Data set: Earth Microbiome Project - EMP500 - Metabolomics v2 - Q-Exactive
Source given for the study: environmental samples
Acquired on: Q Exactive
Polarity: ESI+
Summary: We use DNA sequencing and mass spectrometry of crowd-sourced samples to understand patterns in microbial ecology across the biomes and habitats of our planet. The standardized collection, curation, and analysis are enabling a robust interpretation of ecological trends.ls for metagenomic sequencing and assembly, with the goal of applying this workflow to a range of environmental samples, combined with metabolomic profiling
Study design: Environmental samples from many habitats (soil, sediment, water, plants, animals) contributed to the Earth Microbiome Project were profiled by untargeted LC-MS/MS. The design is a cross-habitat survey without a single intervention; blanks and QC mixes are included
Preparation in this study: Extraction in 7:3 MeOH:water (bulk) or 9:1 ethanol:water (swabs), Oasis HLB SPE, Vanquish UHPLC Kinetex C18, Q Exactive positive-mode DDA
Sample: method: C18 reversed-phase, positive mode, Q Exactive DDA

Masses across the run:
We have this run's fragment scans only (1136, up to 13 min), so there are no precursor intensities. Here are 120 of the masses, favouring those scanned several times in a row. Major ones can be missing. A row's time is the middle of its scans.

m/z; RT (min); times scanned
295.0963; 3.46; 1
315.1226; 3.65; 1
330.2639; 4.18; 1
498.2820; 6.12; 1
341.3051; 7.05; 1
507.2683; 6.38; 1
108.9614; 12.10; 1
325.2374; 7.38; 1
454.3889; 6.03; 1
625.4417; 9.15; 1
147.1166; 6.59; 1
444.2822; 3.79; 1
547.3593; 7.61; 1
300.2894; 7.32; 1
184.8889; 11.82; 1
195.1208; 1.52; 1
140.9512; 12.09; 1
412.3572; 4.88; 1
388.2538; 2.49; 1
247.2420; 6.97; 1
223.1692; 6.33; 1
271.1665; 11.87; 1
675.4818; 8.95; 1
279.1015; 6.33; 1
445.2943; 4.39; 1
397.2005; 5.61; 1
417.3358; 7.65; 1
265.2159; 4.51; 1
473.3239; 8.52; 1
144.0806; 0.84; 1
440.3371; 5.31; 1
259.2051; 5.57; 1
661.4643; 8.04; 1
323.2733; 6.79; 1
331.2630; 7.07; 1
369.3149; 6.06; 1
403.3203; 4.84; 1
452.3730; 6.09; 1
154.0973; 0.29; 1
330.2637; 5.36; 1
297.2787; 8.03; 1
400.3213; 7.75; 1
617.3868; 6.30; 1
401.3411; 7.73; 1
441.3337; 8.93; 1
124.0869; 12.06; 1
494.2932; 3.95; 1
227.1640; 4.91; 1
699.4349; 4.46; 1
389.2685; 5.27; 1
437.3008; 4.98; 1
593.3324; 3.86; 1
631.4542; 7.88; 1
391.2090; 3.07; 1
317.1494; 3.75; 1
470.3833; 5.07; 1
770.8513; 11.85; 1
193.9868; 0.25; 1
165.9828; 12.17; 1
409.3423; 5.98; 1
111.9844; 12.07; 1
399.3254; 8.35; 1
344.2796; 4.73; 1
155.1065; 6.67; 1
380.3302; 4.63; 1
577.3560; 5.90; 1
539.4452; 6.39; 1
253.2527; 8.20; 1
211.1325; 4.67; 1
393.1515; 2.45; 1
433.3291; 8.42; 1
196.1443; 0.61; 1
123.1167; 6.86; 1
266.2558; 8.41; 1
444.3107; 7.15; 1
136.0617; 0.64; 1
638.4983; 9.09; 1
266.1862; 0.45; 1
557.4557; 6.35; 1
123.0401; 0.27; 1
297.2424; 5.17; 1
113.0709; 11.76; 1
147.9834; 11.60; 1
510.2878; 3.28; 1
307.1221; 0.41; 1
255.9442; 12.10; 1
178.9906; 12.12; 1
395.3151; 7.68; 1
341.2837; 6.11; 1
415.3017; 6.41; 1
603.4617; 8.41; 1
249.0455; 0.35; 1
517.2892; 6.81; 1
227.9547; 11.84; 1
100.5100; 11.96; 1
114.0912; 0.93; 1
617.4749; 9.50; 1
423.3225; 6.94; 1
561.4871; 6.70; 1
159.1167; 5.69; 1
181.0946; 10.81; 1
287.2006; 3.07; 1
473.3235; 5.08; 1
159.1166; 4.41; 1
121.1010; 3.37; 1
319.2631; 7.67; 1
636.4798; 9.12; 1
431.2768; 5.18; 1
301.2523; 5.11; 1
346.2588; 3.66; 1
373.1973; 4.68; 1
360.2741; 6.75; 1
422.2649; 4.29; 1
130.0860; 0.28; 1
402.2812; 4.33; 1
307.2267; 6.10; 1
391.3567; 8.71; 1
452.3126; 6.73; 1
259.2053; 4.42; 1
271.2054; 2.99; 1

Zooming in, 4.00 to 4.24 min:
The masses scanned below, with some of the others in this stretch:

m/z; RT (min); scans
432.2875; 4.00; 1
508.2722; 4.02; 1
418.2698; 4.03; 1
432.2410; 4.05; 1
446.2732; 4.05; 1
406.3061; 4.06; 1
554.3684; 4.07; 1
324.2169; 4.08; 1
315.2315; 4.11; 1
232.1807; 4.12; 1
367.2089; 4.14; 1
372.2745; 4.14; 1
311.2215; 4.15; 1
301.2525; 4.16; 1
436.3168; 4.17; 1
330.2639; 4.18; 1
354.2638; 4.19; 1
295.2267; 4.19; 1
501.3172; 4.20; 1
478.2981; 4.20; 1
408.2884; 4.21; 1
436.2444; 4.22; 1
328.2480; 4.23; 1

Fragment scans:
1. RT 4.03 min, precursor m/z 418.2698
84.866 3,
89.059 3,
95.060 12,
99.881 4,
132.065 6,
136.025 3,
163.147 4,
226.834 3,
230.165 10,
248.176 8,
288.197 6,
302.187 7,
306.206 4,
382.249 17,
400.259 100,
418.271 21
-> Best ion formula, uncertain: C23H36N3O4+. Confidence 0.90.
Peak formulas, by exact mass:
- m/z 95.060 C5H7N2+
- m/z 132.065 C5H10NO3+
- m/z 230.165 C14H20N3+ (C9H16O4 lost)
- m/z 248.176 C14H22N3O+ (C9H14O3 lost)
- m/z 302.187 C17H24N3O2+ (C6H12O2 lost)
- m/z 306.206 C18H28NO3+ (C5H8N2O lost)
- m/z 382.249 C23H32N3O2+ (2 H2O lost)
- m/z 400.259 C23H34N3O3+ (H2O lost)
- m/z 418.271 C23H36N3O4+ precursor
Possible structures for C23H35N3O4 [M+H]+ (probability):
- 0.12 CCCCCC(O)C=CC1C(O)CC(=O)C1CC=CCC(=O)NCCc1cnc[nH]1 (in silico)
- 0.03 CCCCCC(O)C=CC1OCCC(=O)C1CC=CCC(=O)NCCc1cnc[nH]1 (in silico)
- 0.85 other

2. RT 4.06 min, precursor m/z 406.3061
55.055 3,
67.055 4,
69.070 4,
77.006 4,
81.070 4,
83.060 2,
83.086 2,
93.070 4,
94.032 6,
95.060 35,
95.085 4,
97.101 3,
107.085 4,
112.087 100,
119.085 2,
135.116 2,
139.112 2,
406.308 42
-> Likely formula C23H39N3O3 ([M+H]+, ion C23H40N3O3+). Confidence 0.73.
Peak formulas, by exact mass:
- m/z 67.055 C5H7+
- m/z 69.070 C5H9+
- m/z 81.070 C6H9+
- m/z 93.070 C7H9+
- m/z 95.060 C5H7N2+
- m/z 95.085 C7H11+
- m/z 112.087 C5H10N3+
- m/z 406.308 C23H40N3O3+ precursor

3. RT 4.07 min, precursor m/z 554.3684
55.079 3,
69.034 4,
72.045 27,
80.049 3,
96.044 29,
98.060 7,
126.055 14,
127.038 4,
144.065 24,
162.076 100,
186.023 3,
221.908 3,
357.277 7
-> Likely formula C30H51NO8 ([M+H]+, ion C30H52NO8+). Confidence 0.91. Likely class: Steroids and steroid derivatives.
Peak formulas, by exact mass:
- m/z 72.045 C3H6NO+
- m/z 96.044 C5H6NO+
- m/z 98.060 C5H8NO+
- m/z 126.055 C6H8NO2+
- m/z 144.065 C6H10NO3+
- m/z 162.076 C6H12NO4+

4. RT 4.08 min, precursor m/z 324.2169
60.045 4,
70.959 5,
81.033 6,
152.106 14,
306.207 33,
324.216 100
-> Likely formula C18H29NO4 ([M+H]+, ion C18H30NO4+). Confidence 0.74.
Peak formulas, by exact mass:
- m/z 60.045 C2H6NO+
- m/z 81.033 C5H5O+
- m/z 306.207 C18H28NO3+ (H2O lost)
- m/z 324.216 C18H30NO4+ precursor
Possible structures for C18H29NO4 [M+H]+ (probability):
- 0.23 CCC(O)c1ccc(OCC(O)CN2CCCCC2)c(OC)c1
- 0.77 other

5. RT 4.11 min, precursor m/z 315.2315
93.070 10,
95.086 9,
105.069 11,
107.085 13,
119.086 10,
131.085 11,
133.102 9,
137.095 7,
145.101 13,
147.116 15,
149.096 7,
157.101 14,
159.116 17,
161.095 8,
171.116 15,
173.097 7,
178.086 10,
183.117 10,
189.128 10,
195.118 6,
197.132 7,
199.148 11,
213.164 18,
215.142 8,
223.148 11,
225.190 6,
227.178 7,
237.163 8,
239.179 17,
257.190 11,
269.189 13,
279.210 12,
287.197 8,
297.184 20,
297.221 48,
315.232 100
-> Composition C21H31O2+; not identified further. Confidence 1.00.
Peak formulas, by exact mass:
- m/z 93.070 C7H9+
- m/z 95.086 C7H11+
- m/z 105.069 C8H9+
- m/z 107.085 C8H11+
- m/z 119.086 C9H11+ (C12H20O2 lost)
- m/z 131.085 C10H11+ (C11H20O2 lost)
- m/z 133.102 C10H13+ (C11H18O2 lost)
- m/z 137.095 C9H13O+ (C12H18O lost)
- m/z 145.101 C11H13+ (C10H18O2 lost)
- m/z 147.116 C11H15+ (C10H16O2 lost)
- m/z 149.096 C10H13O+ (C11H18O lost)
- m/z 157.101 C12H13+ (C9H18O2 lost)
- m/z 159.116 C12H15+ (C9H16O2 lost)
- m/z 161.095 C11H13O+ (C10H18O lost)
- m/z 171.116 C13H15+ (C8H16O2 lost)
- m/z 173.097 C12H13O+ (C9H18O lost)
- m/z 183.117 C14H15+ (C7H16O2 lost)
- m/z 189.128 C13H17O+ (C8H14O lost)
- m/z 197.132 C15H17+ (C6H14O2 lost)
- m/z 199.148 C15H19+ (C6H12O2 lost)
- m/z 213.164 C16H21+ (C5H10O2 lost)
- m/z 215.142 C15H19O+ (C6H12O lost)
- m/z 237.163 C18H21+
- m/z 239.179 C18H23+ (C3H8O2 lost)
- m/z 257.190 C18H25O+ (C3H6O lost)
- m/z 269.189 C19H25O+ (C2H6O lost)
- m/z 279.210 C21H27+ (2 H2O lost)
- m/z 297.221 C21H29O+ (H2O lost)
- m/z 315.232 C21H31O2+ precursor

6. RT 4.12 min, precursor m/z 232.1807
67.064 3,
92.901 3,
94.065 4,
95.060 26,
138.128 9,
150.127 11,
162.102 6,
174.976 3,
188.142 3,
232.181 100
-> Likely formula C14H21N3 ([M+H]+, ion C14H22N3+). Confidence 0.82.
Peak formulas, by exact mass:
- m/z 94.065 C6H8N+ (C8H14N2 lost)
- m/z 95.060 C5H7N2+ (C9H15N lost)
- m/z 138.128 C9H16N+ (C5H6N2 lost)
- m/z 150.127 C10H16N+ (C4H6N2 lost)
- m/z 162.102 C9H12N3+ (C5H10 lost)
- m/z 232.181 C14H22N3+ precursor

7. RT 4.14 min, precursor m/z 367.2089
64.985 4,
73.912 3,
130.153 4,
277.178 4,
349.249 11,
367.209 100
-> Best ion formula, uncertain: C18H32NaO6+.

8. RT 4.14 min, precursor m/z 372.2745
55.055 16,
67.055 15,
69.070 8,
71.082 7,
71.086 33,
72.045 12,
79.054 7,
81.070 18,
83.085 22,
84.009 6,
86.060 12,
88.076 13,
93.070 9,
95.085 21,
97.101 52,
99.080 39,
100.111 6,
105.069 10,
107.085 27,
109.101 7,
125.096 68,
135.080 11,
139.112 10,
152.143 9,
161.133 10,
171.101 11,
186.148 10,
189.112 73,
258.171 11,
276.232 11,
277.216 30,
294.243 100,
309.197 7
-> Composition C20H38NO5+; not identified further. Confidence 0.98.
Peak formulas, by exact mass:
- m/z 55.055 C4H7+
- m/z 67.055 C5H7+
- m/z 69.070 C5H9+
- m/z 71.086 C5H11+
- m/z 72.045 C3H6NO+
- m/z 79.054 C6H7+
- m/z 81.070 C6H9+
- m/z 83.085 C6H11+
- m/z 84.009 C3H2NO2+
- m/z 86.060 C4H8NO+
- m/z 88.076 C4H10NO+
- m/z 93.070 C7H9+
- m/z 95.085 C7H11+
- m/z 97.101 C7H13+
- m/z 99.080 C6H11O+
- m/z 100.111 C6H14N+
- m/z 105.069 C8H9+
- m/z 107.085 C8H11+
- m/z 109.101 C8H13+
- m/z 125.096 C8H13O+
- m/z 135.080 C9H11O+
- m/z 139.112 C9H15O+
- m/z 152.143 C10H18N+
- m/z 161.133 C12H17+
- m/z 171.101 C9H15O3+
- m/z 186.148 C10H20NO2+ (C10H18O3 lost)
- m/z 189.112 C9H17O4+ (C11H21NO lost)
- m/z 258.171 C13H24NO4+ (C7H14O lost)
- m/z 276.232 C18H30NO+
- m/z 277.216 C18H29O2+
- m/z 294.243 C18H32NO2+ (C2H6O3 lost)

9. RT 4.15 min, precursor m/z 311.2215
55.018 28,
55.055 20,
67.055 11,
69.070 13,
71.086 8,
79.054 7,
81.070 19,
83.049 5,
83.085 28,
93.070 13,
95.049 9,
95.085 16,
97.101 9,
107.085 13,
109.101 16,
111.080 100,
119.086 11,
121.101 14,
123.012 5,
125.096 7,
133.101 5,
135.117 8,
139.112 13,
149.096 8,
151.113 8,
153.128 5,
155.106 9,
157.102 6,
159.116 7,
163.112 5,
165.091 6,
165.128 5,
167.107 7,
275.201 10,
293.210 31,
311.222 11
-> Composition C18H31O4+; not identified further. Confidence 0.99.
Peak formulas, by exact mass:
- m/z 55.018 C3H3O+
- m/z 55.055 C4H7+
- m/z 67.055 C5H7+
- m/z 69.070 C5H9+
- m/z 71.086 C5H11+
- m/z 79.054 C6H7+
- m/z 81.070 C6H9+
- m/z 83.049 C5H7O+
- m/z 83.085 C6H11+
- m/z 93.070 C7H9+
- m/z 95.049 C6H7O+
- m/z 95.085 C7H11+
- m/z 97.101 C7H13+
- m/z 107.085 C8H11+
- m/z 109.101 C8H13+
- m/z 111.080 C7H11O+
- m/z 119.086 C9H11+ (C9H20O4 lost)
- m/z 125.096 C8H13O+ (C10H18O3 lost)
- m/z 133.101 C10H13+ (C8H18O4 lost)
- m/z 135.117 C10H15+ (C8H16O4 lost)
- m/z 139.112 C9H15O+ (C9H16O3 lost)
- m/z 149.096 C10H13O+ (C8H18O3 lost)
- m/z 151.113 C10H15O+ (C8H16O3 lost)
- m/z 155.106 C9H15O2+ (C9H16O2 lost)
- m/z 157.102 C12H13+
- m/z 159.116 C12H15+
- m/z 163.112 C11H15O+ (C7H16O3 lost)
- m/z 165.091 C10H13O2+ (C8H18O2 lost)
- m/z 165.128 C11H17O+ (C7H14O3 lost)
- m/z 167.107 C10H15O2+ (C8H16O2 lost)
- m/z 275.201 C18H27O2+ (2 H2O lost)
- m/z 311.222 C18H31O4+ precursor

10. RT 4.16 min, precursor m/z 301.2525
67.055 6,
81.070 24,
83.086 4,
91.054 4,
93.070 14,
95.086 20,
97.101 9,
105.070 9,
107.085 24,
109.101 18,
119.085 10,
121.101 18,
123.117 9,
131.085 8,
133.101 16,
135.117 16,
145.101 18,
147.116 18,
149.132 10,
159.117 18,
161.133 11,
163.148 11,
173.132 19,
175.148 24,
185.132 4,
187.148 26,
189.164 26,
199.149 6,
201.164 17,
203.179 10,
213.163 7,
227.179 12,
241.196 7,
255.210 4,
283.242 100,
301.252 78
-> Composition C21H33O+; not identified further. Confidence 1.00. Likely class: Steroids and steroid derivatives.
Peak formulas, by exact mass:
- m/z 67.055 C5H7+
- m/z 81.070 C6H9+
- m/z 91.054 C7H7+
- m/z 93.070 C7H9+
- m/z 95.086 C7H11+
- m/z 97.101 C7H13+
- m/z 105.070 C8H9+ (C13H24O lost)
- m/z 107.085 C8H11+ (C13H22O lost)
- m/z 109.101 C8H13+ (C13H20O lost)
- m/z 119.085 C9H11+ (C12H22O lost)
- m/z 123.117 C9H15+ (C12H18O lost)
- m/z 131.085 C10H11+ (C11H22O lost)
- m/z 133.101 C10H13+ (C11H20O lost)
- m/z 135.117 C10H15+ (C11H18O lost)
- m/z 145.101 C11H13+ (C10H20O lost)
- m/z 147.116 C11H15+ (C10H18O lost)
- m/z 149.132 C11H17+ (C10H16O lost)
- m/z 159.117 C12H15+ (C9H18O lost)
- m/z 161.133 C12H17+ (C9H16O lost)
- m/z 163.148 C12H19+ (C9H14O lost)
- m/z 173.132 C13H17+ (C8H16O lost)
- m/z 175.148 C13H19+ (C8H14O lost)
- m/z 185.132 C14H17+ (C7H16O lost)
- m/z 187.148 C14H19+ (C7H14O lost)
- m/z 189.164 C14H21+ (C7H12O lost)
- m/z 199.149 C15H19+ (C6H14O lost)
- m/z 201.164 C15H21+ (C6H12O lost)
- m/z 203.179 C15H23+ (C6H10O lost)
- m/z 213.163 C16H21+ (C5H12O lost)
- m/z 227.179 C17H23+ (C4H10O lost)
- m/z 241.196 C18H25+ (C3H8O lost)
- m/z 283.242 C21H31+ (H2O lost)
- m/z 301.252 C21H33O+ precursor

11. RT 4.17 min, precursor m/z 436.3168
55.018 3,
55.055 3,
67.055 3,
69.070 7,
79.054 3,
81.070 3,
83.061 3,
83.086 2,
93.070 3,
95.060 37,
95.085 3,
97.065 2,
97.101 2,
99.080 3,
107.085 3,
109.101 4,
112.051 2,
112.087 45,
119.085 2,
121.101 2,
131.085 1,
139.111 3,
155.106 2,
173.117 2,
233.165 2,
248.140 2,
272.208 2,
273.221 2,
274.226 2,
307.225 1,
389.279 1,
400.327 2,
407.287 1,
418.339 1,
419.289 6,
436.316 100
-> Best ion formula, uncertain: C24H42N3O4+. Confidence 0.80.
Peak formulas, by exact mass:
- m/z 55.018 C3H3O+
- m/z 55.055 C4H7+
- m/z 67.055 C5H7+
- m/z 69.070 C5H9+
- m/z 79.054 C6H7+
- m/z 81.070 C6H9+
- m/z 83.061 C4H7N2+
- m/z 93.070 C7H9+
- m/z 95.060 C5H7N2+
- m/z 95.085 C7H11+
- m/z 97.101 C7H13+
- m/z 99.080 C6H11O+
- m/z 107.085 C8H11+
- m/z 109.101 C8H13+
- m/z 112.051 C4H6N3O+
- m/z 112.087 C5H10N3+
- m/z 119.085 C9H11+
- m/z 139.111 C9H15O+
- m/z 173.117 C9H17O3+
- m/z 419.289 C24H39N2O4+ (NH3 lost)
- m/z 436.316 C24H42N3O4+ precursor

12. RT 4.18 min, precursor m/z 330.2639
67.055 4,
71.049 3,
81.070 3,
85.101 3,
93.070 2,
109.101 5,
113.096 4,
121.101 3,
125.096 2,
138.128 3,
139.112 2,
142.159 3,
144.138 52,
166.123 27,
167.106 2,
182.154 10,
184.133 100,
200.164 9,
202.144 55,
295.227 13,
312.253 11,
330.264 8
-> Composition C18H36NO4+; not identified further. Confidence 0.98.
Peak formulas, by exact mass:
- m/z 67.055 C5H7+
- m/z 109.101 C8H13+
- m/z 144.138 C8H18NO+ (C10H18O3 lost)
- m/z 166.123 C10H16NO+
- m/z 182.154 C11H20NO+ (C7H16O3 lost)
- m/z 184.133 C10H18NO2+ (C8H18O2 lost)
- m/z 200.164 C11H22NO2+ (C7H14O2 lost)
- m/z 202.144 C10H20NO3+ (C8H16O lost)
- m/z 295.227 C18H31O3+ (H2O + NH3 lost)
- m/z 312.253 C18H34NO3+ (H2O lost)
- m/z 330.264 C18H36NO4+ precursor

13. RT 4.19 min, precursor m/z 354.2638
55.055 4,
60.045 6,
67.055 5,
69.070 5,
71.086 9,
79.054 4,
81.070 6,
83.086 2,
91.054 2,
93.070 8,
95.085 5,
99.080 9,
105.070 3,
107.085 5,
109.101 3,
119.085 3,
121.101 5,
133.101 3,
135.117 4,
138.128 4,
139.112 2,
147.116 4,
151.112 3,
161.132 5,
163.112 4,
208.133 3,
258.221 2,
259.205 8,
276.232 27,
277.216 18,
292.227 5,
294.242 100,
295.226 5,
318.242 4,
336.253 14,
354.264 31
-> Composition C20H36NO4+; not identified further. Confidence 1.00.
Peak formulas, by exact mass:
- m/z 60.045 C2H6NO+
- m/z 67.055 C5H7+
- m/z 69.070 C5H9+
- m/z 71.086 C5H11+
- m/z 79.054 C6H7+
- m/z 81.070 C6H9+
- m/z 93.070 C7H9+
- m/z 95.085 C7H11+
- m/z 99.080 C6H11O+
- m/z 107.085 C8H11+
- m/z 135.117 C10H15+
- m/z 161.132 C12H17+ (C8H19NO4 lost)
- m/z 259.205 C18H27O+
- m/z 276.232 C18H30NO+ (C2H6O3 lost)
- m/z 277.216 C18H29O2+ (C2H7NO2 lost)
- m/z 292.227 C18H30NO2+ (C2H6O2 lost)
- m/z 294.242 C18H32NO2+ (C2H4O2 lost)
- m/z 295.226 C18H31O3+ (C2H5NO lost)
- m/z 318.242 C20H32NO2+ (2 H2O lost)
- m/z 336.253 C20H34NO3+ (H2O lost)
- m/z 354.264 C20H36NO4+ precursor

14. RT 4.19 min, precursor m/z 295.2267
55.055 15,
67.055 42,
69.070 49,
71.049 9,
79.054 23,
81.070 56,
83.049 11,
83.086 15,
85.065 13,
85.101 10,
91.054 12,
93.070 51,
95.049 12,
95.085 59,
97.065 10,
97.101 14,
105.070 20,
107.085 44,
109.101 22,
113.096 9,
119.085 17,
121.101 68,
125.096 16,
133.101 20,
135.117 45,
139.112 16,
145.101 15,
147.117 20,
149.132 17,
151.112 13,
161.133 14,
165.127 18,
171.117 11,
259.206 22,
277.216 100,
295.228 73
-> Composition C18H31O3+; not identified further. Confidence 1.00.
Peak formulas, by exact mass:
- m/z 55.055 C4H7+
- m/z 67.055 C5H7+
- m/z 69.070 C5H9+
- m/z 71.049 C4H7O+
- m/z 79.054 C6H7+
- m/z 81.070 C6H9+
- m/z 83.049 C5H7O+
- m/z 83.086 C6H11+
- m/z 85.065 C5H9O+
- m/z 85.101 C6H13+
- m/z 91.054 C7H7+
- m/z 93.070 C7H9+
- m/z 95.049 C6H7O+
- m/z 95.085 C7H11+
- m/z 97.065 C6H9O+ (C12H22O2 lost)
- m/z 97.101 C7H13+ (C11H18O3 lost)
- m/z 105.070 C8H9+ (C10H22O3 lost)
- m/z 107.085 C8H11+ (C10H20O3 lost)
- m/z 109.101 C8H13+ (C10H18O3 lost)
- m/z 113.096 C7H13O+ (C11H18O2 lost)
- m/z 119.085 C9H11+ (C9H20O3 lost)
- m/z 125.096 C8H13O+ (C10H18O2 lost)
- m/z 133.101 C10H13+ (C8H18O3 lost)
- m/z 135.117 C10H15+ (C8H16O3 lost)
- m/z 139.112 C9H15O+ (C9H16O2 lost)
- m/z 145.101 C11H13+
- m/z 147.117 C11H15+ (C7H16O3 lost)
- m/z 149.132 C11H17+ (C7H14O3 lost)
- m/z 151.112 C10H15O+ (C8H16O2 lost)
- m/z 161.133 C12H17+ (C6H14O3 lost)
- m/z 165.127 C11H17O+ (C7H14O2 lost)
- m/z 259.206 C18H27O+ (2 H2O lost)
- m/z 277.216 C18H29O2+ (H2O lost)
- m/z 295.228 C18H31O3+ precursor

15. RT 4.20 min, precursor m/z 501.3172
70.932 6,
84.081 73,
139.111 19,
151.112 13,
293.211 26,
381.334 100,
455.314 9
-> Best ion formula, uncertain: C25H45N2O8+. This ion alone may not settle the call. Confidence 0.55.
Peak formulas, by exact mass:
- m/z 84.081 C5H10N+
- m/z 139.111 C9H15O+
- m/z 151.112 C10H15O+
- m/z 293.211 C18H29O3+

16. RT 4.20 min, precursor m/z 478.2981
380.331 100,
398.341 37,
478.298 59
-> Best ion formula, uncertain: C27H44NO4S+. Confidence 0.74.
Peak formulas, by exact mass:
- m/z 380.331 C27H42N+ (H2O4S lost)
- m/z 398.341 C27H44NO+ (SO3 lost)
- m/z 478.298 C27H44NO4S+ precursor

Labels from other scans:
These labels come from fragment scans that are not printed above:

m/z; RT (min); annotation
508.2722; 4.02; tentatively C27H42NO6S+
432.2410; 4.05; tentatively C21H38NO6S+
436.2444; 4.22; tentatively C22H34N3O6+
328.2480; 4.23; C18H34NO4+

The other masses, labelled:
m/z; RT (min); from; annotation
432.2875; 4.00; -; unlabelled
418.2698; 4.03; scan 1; tentatively C23H36N3O4+
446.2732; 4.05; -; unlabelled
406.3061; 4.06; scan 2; probably C23H39N3O3 [M+H]+
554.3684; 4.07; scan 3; probably C30H51NO8 [M+H]+
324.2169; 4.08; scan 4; probably C18H29NO4 [M+H]+
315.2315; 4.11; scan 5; C21H31O2+
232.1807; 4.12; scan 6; probably C14H21N3 [M+H]+
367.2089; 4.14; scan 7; tentatively C18H32NaO6+
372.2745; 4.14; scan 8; C20H38NO5+
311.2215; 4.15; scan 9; C18H31O4+
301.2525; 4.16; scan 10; C21H33O+
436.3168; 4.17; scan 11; tentatively C24H42N3O4+
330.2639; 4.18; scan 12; C18H36NO4+
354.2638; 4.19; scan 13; C20H36NO4+
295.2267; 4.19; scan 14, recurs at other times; C18H31O3+ (perhaps background, or a peak's tail)
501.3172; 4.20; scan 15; tentatively C25H45N2O8+
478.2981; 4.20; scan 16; tentatively C27H44NO4S+
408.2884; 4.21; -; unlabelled